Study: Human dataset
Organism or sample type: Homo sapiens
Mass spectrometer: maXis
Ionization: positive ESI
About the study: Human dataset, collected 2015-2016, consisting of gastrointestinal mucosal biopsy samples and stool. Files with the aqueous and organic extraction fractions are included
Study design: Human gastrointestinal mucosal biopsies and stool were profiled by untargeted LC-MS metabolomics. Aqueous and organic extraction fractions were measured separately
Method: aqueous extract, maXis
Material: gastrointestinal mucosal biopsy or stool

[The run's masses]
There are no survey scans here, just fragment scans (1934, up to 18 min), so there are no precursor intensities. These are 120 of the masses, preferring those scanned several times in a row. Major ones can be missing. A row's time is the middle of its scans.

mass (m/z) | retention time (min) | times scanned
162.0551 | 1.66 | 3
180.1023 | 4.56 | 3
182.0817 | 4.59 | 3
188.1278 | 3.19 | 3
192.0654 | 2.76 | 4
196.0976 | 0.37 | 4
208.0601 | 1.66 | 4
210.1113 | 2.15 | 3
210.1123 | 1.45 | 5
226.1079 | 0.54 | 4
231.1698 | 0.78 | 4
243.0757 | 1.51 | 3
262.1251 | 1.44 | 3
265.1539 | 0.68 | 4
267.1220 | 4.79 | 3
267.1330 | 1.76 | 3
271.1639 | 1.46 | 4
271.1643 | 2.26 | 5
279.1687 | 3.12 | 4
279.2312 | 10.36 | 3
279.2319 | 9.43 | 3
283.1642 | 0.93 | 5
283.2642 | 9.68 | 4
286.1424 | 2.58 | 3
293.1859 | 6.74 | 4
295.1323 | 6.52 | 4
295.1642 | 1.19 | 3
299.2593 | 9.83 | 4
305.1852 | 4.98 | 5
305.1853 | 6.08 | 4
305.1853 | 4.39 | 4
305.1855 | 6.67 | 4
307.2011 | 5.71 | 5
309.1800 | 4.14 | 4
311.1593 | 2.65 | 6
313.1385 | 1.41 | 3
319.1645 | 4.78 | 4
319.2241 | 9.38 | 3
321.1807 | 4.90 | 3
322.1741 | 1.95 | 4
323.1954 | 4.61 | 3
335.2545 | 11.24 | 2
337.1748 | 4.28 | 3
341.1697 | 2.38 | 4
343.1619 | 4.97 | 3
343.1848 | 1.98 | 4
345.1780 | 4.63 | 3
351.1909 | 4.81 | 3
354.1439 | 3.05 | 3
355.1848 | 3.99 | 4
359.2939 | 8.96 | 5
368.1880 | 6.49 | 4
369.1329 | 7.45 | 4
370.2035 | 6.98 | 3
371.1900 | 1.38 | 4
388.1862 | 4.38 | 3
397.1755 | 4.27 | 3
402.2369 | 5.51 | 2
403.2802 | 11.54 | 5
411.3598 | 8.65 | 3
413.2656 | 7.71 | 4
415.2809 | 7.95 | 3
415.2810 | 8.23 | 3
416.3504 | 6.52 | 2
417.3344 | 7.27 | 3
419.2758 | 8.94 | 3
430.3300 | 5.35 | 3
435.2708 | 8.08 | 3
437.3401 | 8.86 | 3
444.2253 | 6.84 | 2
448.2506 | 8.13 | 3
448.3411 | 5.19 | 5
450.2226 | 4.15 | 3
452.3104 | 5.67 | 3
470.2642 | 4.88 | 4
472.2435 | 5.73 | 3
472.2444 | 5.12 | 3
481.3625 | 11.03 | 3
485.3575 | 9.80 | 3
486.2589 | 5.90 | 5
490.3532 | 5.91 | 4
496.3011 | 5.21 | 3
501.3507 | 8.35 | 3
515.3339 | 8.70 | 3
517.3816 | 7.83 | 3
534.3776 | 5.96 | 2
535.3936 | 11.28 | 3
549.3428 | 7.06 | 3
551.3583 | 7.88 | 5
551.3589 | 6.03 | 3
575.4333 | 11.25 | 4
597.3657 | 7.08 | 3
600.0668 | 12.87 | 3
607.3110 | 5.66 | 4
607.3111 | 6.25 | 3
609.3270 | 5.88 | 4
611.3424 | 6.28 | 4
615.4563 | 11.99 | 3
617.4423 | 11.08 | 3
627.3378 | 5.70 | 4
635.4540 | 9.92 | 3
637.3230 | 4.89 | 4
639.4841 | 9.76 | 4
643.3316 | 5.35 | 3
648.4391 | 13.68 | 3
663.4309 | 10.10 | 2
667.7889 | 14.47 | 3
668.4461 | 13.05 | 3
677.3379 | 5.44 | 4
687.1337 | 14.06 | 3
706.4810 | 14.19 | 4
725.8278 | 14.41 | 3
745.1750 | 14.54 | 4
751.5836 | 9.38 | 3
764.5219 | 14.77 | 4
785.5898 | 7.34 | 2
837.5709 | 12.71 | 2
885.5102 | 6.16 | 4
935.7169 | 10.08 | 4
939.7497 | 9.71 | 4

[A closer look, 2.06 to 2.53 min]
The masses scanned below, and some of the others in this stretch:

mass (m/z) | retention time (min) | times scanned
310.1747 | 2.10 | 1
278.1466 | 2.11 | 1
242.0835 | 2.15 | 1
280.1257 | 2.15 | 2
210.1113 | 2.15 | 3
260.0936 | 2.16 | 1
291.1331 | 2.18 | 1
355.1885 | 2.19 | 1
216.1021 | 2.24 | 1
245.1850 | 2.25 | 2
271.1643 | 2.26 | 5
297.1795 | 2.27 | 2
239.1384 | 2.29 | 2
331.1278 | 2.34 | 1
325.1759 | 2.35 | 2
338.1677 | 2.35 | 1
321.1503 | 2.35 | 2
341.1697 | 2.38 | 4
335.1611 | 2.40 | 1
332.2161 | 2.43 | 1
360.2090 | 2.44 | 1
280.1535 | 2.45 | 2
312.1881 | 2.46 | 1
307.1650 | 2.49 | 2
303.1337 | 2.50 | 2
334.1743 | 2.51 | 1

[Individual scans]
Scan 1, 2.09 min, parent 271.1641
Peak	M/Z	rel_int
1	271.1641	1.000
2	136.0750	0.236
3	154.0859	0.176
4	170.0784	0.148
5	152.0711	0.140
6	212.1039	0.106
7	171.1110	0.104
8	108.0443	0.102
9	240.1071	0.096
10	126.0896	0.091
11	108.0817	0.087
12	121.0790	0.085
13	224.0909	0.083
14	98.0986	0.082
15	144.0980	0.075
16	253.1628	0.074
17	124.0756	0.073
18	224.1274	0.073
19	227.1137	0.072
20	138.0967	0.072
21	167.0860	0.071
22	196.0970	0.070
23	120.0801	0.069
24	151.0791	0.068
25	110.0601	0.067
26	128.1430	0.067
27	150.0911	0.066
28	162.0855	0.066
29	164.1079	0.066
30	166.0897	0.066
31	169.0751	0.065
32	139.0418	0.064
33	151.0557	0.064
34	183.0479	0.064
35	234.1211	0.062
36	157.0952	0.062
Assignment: By mass alone: 164.1079 C10H14NO+, 128.1430 C8H18N+, 108.0817 C7H10N+. No confident formula. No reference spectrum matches.

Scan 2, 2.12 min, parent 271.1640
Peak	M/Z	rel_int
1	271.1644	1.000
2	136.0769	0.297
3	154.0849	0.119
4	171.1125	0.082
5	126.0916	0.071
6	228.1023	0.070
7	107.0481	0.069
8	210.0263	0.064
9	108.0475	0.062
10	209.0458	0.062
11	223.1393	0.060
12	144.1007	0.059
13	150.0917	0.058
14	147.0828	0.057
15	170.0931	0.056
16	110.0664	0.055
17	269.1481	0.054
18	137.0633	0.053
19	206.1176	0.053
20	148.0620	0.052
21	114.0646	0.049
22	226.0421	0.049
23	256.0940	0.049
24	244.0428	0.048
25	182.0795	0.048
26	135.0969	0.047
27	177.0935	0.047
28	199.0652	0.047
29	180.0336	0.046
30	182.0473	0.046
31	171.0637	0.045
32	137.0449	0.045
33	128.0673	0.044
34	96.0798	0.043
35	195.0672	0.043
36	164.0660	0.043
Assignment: No confident formula. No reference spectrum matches.

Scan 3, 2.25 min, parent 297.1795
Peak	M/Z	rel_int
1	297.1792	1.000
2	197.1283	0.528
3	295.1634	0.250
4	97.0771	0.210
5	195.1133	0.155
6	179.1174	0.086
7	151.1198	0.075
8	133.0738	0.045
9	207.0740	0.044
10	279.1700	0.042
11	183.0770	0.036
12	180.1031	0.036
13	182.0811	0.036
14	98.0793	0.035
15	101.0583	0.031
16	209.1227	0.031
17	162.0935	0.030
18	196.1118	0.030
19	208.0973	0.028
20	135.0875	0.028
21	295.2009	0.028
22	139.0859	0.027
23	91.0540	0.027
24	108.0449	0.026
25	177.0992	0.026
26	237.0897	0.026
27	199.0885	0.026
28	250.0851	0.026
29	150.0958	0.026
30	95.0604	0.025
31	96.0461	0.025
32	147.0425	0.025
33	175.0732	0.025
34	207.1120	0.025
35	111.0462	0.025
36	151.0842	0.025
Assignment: Ion formula probably C15H25N2O4+. Estimated probability 0.83.
Fragment ions: 297.1792 precursor; 279.1700 C15H23N2O3+ (loss of H2O); 208.0973 C11H14NO3+ (loss of C4H11NO); 207.1120 C11H15N2O2+ (loss of C4H10O2); 197.1283 C10H17N2O2+; 196.1118 C14H14N+; 195.1133 C10H15N2O2+; 183.0770 C8H11N2O3+; 182.0811 C9H12NO3+; 180.1031 C10H14NO2+; 179.1174 C10H15N2O+; 139.0859 C7H11N2O+; 108.0449 C6H6NO+; 97.0771 C5H9N2+; 95.0604 C5H7N2+; 91.0540 C7H7+

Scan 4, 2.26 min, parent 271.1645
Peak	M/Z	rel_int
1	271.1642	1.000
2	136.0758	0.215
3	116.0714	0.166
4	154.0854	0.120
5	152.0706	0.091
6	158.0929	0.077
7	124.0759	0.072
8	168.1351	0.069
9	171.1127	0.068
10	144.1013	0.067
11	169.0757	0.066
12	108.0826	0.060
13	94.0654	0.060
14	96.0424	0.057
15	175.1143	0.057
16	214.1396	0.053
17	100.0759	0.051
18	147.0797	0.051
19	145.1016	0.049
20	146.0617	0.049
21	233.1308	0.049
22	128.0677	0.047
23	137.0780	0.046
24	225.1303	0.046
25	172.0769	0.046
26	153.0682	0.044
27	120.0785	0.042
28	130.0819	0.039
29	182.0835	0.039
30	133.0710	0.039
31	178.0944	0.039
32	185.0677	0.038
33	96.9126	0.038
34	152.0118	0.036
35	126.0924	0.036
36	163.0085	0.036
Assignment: C13H23N2O4+; most likely C13H22N2O4 as [M+H]+. No structure assigned. This scan alone may not settle the call. Estimated probability 0.73.
Fragment ions: 271.1642 precursor; 185.0677 C8H11NO4+•; 172.0769 C11H10NO+; 171.1127 C8H15N2O2+; 169.0757 C11H9N2+; 154.0854 C8H12NO2+; 152.0706 C8H10NO2+; 147.0797 C10H11O+; 145.1016 C11H13+; 144.1013 C7H14NO2+; 136.0758 C8H10NO+; 126.0924 C7H12NO+; 124.0759 C7H10NO+; 116.0714 C5H10NO2+; 100.0759 C5H10NO+; 94.0654 C6H8N+

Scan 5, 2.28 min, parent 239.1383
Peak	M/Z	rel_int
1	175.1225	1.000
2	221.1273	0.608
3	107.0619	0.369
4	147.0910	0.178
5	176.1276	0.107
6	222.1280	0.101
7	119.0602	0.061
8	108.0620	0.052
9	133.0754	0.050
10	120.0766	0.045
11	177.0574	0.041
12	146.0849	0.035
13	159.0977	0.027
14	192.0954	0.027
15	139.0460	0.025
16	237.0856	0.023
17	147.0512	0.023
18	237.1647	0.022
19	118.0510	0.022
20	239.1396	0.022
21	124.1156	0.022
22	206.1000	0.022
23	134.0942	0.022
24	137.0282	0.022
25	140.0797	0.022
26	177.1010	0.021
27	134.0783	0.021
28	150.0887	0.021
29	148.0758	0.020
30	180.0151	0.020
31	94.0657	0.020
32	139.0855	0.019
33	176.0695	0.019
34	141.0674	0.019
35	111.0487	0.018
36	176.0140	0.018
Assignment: C12H19N2O3+; most likely C12H18N2O3 as [M+H]+. No structure assigned. Estimated probability 0.97.
Fragment ions: 239.1396 precursor; 221.1273 C12H17N2O2+ (loss of H2O); 175.1225 C11H15N2+ (loss of CH2O2 + H2O); 147.0910 C9H11N2+ (loss of C3H8O3); 133.0754 C8H9N2+; 119.0602 C7H7N2+

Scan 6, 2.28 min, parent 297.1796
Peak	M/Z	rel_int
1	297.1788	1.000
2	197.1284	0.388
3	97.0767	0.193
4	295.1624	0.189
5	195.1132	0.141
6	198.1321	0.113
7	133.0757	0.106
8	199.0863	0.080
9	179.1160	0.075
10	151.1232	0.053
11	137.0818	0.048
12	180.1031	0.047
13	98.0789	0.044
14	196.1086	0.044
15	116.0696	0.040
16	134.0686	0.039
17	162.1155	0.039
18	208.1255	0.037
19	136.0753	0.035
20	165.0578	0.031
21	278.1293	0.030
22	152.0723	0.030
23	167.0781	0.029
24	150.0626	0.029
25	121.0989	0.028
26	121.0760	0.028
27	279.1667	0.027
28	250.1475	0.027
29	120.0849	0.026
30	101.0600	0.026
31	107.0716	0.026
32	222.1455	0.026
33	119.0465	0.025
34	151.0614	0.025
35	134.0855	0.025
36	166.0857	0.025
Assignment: Ion formula probably C15H25N2O4+. Estimated probability 0.61.
Fragment ions: 297.1788 precursor; 199.0863 C12H11N2O+; 197.1284 C10H17N2O2+; 196.1086 C11H16O3+•; 195.1132 C10H15N2O2+; 180.1031 C10H14NO2+; 166.0857 C9H12NO2+; 151.1232 C9H15N2+; 137.0818 C5H13O4+; 136.0753 C8H10NO+; 133.0757 C8H9N2+; 121.0760 C7H9N2+; 116.0696 C5H10NO2+; 101.0600 C5H9O2+; 97.0767 C5H9N2+

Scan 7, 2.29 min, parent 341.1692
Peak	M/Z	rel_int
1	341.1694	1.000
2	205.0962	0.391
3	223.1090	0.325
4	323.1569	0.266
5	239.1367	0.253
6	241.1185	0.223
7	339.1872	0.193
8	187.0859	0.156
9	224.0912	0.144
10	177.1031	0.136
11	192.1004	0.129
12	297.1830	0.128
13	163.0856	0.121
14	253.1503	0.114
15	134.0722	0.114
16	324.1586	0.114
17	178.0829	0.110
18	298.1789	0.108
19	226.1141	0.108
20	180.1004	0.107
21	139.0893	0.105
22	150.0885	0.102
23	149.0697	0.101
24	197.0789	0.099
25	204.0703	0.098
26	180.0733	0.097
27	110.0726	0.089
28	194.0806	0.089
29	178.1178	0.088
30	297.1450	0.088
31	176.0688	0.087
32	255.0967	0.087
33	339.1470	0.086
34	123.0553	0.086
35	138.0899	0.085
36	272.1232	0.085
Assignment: C16H25N2O6+; most likely C16H24N2O6 as [M+H]+. No structure assigned. This scan alone may not settle the call. Estimated probability 0.81.
Fragment ions: 341.1694 precursor; 297.1830 C15H25N2O4+ (loss of CO2); 297.1450 C14H21N2O5+ (loss of C2H4O); 255.0967 C11H15N2O5+ (loss of C5H10O); 241.1185 C11H17N2O4+; 224.0912 C11H14NO4+; 223.1090 C11H15N2O3+; 205.0962 C11H13N2O2+; 194.0806 C10H12NO3+; 187.0859 C11H11N2O+; 177.1031 C10H13N2O+; 163.0856 C9H11N2O+; 149.0697 C8H9N2O+; 134.0722 C9H10O+•; 123.0553 C6H7N2O+

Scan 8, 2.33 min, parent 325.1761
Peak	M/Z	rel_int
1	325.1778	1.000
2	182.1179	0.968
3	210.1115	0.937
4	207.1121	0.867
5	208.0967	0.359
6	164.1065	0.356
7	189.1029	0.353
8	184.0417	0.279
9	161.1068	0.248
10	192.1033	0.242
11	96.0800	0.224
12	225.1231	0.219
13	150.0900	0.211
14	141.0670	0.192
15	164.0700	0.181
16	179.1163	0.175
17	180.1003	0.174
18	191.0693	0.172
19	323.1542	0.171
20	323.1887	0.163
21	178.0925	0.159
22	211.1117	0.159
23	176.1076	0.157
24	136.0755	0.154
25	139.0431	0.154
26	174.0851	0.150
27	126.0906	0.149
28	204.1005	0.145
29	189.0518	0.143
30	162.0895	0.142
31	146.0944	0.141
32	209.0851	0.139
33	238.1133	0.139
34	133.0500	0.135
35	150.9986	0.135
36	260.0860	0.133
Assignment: Ion formula probably C16H25N2O5+. This scan alone may not settle the call. Estimated probability 0.58.
Fragment ions: 325.1778 precursor; 225.1231 C11H17N2O3+; 211.1117 C15H15O+; 210.1115 C11H16NO3+; 209.0851 C14H11NO+•; 208.0967 C11H14NO3+; 207.1121 C11H15N2O2+; 204.1005 C12H14NO2+; 192.1033 C11H14NO2+; 191.0693 C11H11O3+; 189.1029 C11H13N2O+; 189.0518 C6H9N2O5+; 182.1179 C10H16NO2+; 176.1076 C11H14NO+; 164.1065 C10H14NO+; 164.0700 C9H10NO2+; 161.1068 C10H13N2+; 141.0670 C6H9N2O2+; 136.0755 C8H10NO+; 133.0500 C5H9O4+; 126.0906 C7H12NO+; 96.0800 C6H10N+

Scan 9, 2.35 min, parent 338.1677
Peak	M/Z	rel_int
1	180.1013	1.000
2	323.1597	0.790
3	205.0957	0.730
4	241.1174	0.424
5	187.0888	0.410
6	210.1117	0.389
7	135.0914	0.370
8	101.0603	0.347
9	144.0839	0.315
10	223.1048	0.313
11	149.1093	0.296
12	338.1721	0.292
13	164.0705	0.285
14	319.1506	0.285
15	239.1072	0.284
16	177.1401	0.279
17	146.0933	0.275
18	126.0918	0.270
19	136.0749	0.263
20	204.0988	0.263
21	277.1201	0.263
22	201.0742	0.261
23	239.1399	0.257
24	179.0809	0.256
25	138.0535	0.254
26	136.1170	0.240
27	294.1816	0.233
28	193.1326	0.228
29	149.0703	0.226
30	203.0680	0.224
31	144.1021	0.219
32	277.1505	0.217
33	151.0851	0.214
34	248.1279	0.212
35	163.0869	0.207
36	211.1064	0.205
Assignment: By mass alone: 135.0914 C8H11N2+, 101.0603 C5H9O2+. No confident formula. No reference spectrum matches.

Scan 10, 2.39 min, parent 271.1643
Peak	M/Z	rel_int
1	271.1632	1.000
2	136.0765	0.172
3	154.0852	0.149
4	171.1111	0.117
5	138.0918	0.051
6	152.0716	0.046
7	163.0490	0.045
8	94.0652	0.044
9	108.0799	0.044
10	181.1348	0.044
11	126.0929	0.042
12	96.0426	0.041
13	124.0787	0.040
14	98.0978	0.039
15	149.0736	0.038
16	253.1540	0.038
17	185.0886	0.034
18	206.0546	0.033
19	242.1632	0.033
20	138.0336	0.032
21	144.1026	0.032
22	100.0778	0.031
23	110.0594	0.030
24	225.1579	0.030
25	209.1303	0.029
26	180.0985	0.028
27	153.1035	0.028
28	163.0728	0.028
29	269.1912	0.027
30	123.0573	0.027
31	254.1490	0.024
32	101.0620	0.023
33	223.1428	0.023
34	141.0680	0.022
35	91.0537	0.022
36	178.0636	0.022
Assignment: C13H23N2O4+; most likely C13H22N2O4 as [M+H]+. No structure assigned. Estimated probability 0.79.
Fragment ions: 271.1632 precursor; 253.1540 C13H21N2O3+ (loss of H2O); 223.1428 C12H19N2O2+ (loss of CH4O2); 181.1348 C10H17N2O+ (loss of C3H6O3); 178.0636 C10H10O3+•; 154.0852 C8H12NO2+; 153.1035 C8H13N2O+; 152.0716 C8H10NO2+; 144.1026 C7H14NO2+; 138.0918 C8H12NO+; 136.0765 C8H10NO+; 110.0594 C6H8NO+; 108.0799 C7H10N+; 94.0652 C6H8N+; 91.0537 C7H7+

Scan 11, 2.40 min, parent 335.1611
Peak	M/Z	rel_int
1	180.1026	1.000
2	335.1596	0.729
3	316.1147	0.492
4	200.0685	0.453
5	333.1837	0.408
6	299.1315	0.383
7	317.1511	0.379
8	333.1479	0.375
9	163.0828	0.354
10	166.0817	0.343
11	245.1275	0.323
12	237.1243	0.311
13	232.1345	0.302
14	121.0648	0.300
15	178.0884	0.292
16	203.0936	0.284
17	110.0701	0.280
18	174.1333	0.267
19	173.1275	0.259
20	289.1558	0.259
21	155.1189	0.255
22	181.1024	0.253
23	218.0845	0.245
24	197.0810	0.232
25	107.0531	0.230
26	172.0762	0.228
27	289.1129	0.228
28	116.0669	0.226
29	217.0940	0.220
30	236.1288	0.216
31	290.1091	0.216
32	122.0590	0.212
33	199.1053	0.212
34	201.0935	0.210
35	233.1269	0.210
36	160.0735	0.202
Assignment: Ion formula probably C17H23N2O5+. This scan alone may not settle the call. Estimated probability 0.73.
Fragment ions: 335.1596 precursor; 317.1511 C17H21N2O4+ (loss of H2O); 289.1558 C16H21N2O3+ (loss of CH2O2); 245.1275 C14H17N2O2+ (loss of C3H6O3); 237.1243 C12H17N2O3+ (loss of C5H6O2); 236.1288 C13H18NO3+ (loss of C4H5NO2); 233.1269 C13H17N2O2+; 232.1345 C14H18NO2+; 218.0845 C15H10N2+•; 203.0936 C12H13NO2+•; 200.0685 C9H12O5+•; 197.0810 C10H13O4+; 181.1024 C14H13+; 180.1026 C10H14NO2+; 173.1275 C8H17N2O2+; 172.0762 C11H10NO+; 155.1189 C8H15N2O+; 122.0590 C7H8NO+; 121.0648 C8H9O+

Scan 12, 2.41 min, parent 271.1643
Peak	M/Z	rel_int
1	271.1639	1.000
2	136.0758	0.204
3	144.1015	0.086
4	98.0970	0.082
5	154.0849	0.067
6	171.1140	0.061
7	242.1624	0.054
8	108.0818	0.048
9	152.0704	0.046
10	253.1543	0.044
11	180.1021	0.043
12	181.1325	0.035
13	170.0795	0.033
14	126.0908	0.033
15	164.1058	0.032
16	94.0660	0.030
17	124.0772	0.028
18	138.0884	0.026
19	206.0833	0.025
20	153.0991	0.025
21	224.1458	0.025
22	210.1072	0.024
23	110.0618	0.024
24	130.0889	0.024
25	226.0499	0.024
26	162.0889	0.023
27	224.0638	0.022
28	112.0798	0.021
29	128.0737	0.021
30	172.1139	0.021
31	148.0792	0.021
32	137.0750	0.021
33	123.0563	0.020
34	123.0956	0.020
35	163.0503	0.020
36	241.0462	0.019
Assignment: Ion formula probably C13H23N2O4+. Estimated probability 0.59.
Fragment ions: 271.1639 precursor; 253.1543 C13H21N2O3+ (loss of H2O); 181.1325 C10H17N2O+ (loss of C3H6O3); 180.1021 C10H14NO2+ (loss of C3H9NO2); 171.1140 C8H15N2O2+; 152.0704 C8H10NO2+; 144.1015 C7H14NO2+; 136.0758 C8H10NO+; 126.0908 C7H12NO+; 123.0563 C6H7N2O+; 108.0818 C7H10N+; 98.0970 C6H12N+; 94.0660 C6H8N+

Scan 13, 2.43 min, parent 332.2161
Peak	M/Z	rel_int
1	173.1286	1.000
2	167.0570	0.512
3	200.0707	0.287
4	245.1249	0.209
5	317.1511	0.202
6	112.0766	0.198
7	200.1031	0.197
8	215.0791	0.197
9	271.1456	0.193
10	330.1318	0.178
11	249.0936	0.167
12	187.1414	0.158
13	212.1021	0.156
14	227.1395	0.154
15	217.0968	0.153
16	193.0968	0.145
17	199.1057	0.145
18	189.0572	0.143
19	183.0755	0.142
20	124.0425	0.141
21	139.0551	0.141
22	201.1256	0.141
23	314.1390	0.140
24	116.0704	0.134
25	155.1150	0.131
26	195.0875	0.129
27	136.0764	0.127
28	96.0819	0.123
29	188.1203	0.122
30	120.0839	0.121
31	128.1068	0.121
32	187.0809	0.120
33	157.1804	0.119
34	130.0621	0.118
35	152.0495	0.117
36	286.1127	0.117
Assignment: Ion formula probably C15H30N3O5+. This spectrum alone may not be enough to confirm it. Estimated probability 0.54.
Fragment ions: 227.1395 C11H19N2O3+; 215.0791 C9H13NO5+•; 201.1256 C12H15N3+•; 200.1031 C8H14N3O3+; 188.1203 C13H16O+•; 173.1286 C8H17N2O2+; 167.0570 C8H9NO3+•; 152.0495 C11H6N+; 139.0551 C11H7+; 136.0764 C8H10NO+; 130.0621 C4H8N3O2+; 128.1068 C7H14NO+; 116.0704 C5H10NO2+; 112.0766 C6H10NO+; 96.0819 C6H10N+

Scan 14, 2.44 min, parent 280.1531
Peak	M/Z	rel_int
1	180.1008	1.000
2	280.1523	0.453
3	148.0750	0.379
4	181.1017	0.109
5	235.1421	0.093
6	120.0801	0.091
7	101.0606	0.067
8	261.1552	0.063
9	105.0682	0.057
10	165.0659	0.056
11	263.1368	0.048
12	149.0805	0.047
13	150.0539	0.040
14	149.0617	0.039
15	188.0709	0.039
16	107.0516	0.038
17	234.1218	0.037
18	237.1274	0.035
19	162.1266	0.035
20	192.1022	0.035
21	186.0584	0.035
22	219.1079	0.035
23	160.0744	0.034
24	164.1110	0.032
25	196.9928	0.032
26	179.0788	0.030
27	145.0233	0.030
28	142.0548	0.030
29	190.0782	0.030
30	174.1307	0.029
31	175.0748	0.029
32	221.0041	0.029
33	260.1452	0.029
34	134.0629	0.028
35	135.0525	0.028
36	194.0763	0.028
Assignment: Ion formula probably C15H22NO4+. Estimated probability 0.84.
Fragment ions: 280.1523 precursor; 180.1008 C10H14NO2+; 148.0750 C9H10NO+; 120.0801 C8H10N+; 101.0606 C5H9O2+

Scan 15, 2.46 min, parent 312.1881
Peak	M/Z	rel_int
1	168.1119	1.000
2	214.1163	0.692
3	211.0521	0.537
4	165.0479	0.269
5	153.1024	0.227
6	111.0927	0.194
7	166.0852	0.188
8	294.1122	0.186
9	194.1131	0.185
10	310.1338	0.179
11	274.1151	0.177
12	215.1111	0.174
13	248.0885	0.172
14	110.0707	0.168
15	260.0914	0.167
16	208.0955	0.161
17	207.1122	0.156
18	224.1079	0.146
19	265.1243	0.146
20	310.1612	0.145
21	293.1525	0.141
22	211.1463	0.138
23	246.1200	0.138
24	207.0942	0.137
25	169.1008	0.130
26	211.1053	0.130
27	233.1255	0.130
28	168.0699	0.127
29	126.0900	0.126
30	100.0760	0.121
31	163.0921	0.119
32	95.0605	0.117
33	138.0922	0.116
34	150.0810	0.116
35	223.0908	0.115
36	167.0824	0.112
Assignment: By mass alone: 111.0927 C6H11N2+, 95.0605 C5H7N2+. No confident formula. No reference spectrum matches.

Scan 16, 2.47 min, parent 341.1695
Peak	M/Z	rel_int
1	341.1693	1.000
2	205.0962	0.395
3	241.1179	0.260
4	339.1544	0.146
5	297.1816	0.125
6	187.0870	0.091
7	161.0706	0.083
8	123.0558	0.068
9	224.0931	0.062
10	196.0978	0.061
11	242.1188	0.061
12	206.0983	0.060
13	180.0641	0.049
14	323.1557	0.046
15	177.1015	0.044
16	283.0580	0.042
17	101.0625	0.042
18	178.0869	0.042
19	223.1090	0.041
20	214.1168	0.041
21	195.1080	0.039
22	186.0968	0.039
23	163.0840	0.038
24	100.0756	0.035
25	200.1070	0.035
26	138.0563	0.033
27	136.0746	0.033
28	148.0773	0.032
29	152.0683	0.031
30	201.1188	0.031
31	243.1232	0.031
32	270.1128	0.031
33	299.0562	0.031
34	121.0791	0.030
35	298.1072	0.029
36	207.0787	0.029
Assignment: C16H25N2O6+; most likely C16H24N2O6 as [M+H]+. No structure assigned. Estimated probability 0.85.
Fragment ions: 341.1693 precursor; 297.1816 C15H25N2O4+ (loss of CO2); 270.1128 C16H16NO3+; 241.1179 C11H17N2O4+; 224.0931 C11H14NO4+; 223.1090 C11H15N2O3+; 205.0962 C11H13N2O2+; 200.1070 C13H14NO+; 196.0978 C10H14NO3+; 187.0870 C11H11N2O+; 178.0869 C10H12NO2+; 177.1015 C10H13N2O+; 161.0706 C9H9N2O+; 136.0746 C8H10NO+; 123.0558 C6H7N2O+; 100.0756 C5H10NO+

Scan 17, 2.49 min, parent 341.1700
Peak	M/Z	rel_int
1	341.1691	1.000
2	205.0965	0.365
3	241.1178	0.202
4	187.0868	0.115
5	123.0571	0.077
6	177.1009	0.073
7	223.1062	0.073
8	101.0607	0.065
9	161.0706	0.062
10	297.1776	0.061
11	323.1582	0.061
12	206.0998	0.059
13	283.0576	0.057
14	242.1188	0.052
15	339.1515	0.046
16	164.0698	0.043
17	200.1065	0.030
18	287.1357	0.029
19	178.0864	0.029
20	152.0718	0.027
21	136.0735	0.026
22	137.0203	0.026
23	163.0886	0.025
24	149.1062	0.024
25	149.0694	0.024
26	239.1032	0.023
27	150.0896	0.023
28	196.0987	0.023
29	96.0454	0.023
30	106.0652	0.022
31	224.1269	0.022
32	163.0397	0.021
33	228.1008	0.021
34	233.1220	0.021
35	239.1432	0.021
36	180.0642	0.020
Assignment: C16H25N2O6+; most likely C16H24N2O6 as [M+H]+. No structure assigned. Estimated probability 0.87.
Fragment ions: 341.1691 precursor; 323.1582 C16H23N2O5+ (loss of H2O); 241.1178 C11H17N2O4+; 239.1032 C11H15N2O4+; 228.1008 C14H14NO2+; 224.1269 C12H18NO3+; 223.1062 C11H15N2O3+; 205.0965 C11H13N2O2+; 200.1065 C13H14NO+; 187.0868 C11H11N2O+; 180.0642 C9H10NO3+; 178.0864 C10H12NO2+; 164.0698 C9H10NO2+; 163.0397 C9H7O3+; 161.0706 C9H9N2O+; 152.0718 C8H10NO2+; 149.1062 C9H13N2+; 137.0203 C2H5N2O5+; 106.0652 C7H8N+; 101.0607 C5H9O2+; 96.0454 C5H6NO+

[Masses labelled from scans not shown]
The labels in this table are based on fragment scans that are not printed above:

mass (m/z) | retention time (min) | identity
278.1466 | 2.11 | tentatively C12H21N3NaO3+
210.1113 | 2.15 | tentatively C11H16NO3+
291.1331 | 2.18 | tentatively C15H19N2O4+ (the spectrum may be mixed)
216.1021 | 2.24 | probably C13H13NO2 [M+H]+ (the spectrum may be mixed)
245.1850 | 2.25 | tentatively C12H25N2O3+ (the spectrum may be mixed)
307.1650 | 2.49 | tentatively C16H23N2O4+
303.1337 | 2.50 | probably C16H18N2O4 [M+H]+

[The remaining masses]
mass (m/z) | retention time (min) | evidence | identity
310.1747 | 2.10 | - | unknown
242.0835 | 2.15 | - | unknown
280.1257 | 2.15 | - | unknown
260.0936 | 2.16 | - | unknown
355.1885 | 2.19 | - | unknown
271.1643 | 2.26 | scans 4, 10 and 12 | probably C13H22N2O4 [M+H]+
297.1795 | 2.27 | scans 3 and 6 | tentatively C15H25N2O4+
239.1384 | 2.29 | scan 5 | probably C12H18N2O3 [M+H]+
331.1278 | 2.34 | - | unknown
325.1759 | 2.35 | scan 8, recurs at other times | tentatively C16H25N2O5+ (perhaps background, or a peak's tail)
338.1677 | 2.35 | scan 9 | unknown
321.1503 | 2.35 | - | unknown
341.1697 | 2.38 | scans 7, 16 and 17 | probably C16H24N2O6 [M+H]+
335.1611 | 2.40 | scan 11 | tentatively C17H23N2O5+
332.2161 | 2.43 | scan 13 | tentatively C15H30N3O5+
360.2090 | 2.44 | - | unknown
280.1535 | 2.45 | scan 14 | tentatively C15H22NO4+
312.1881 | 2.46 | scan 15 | unknown
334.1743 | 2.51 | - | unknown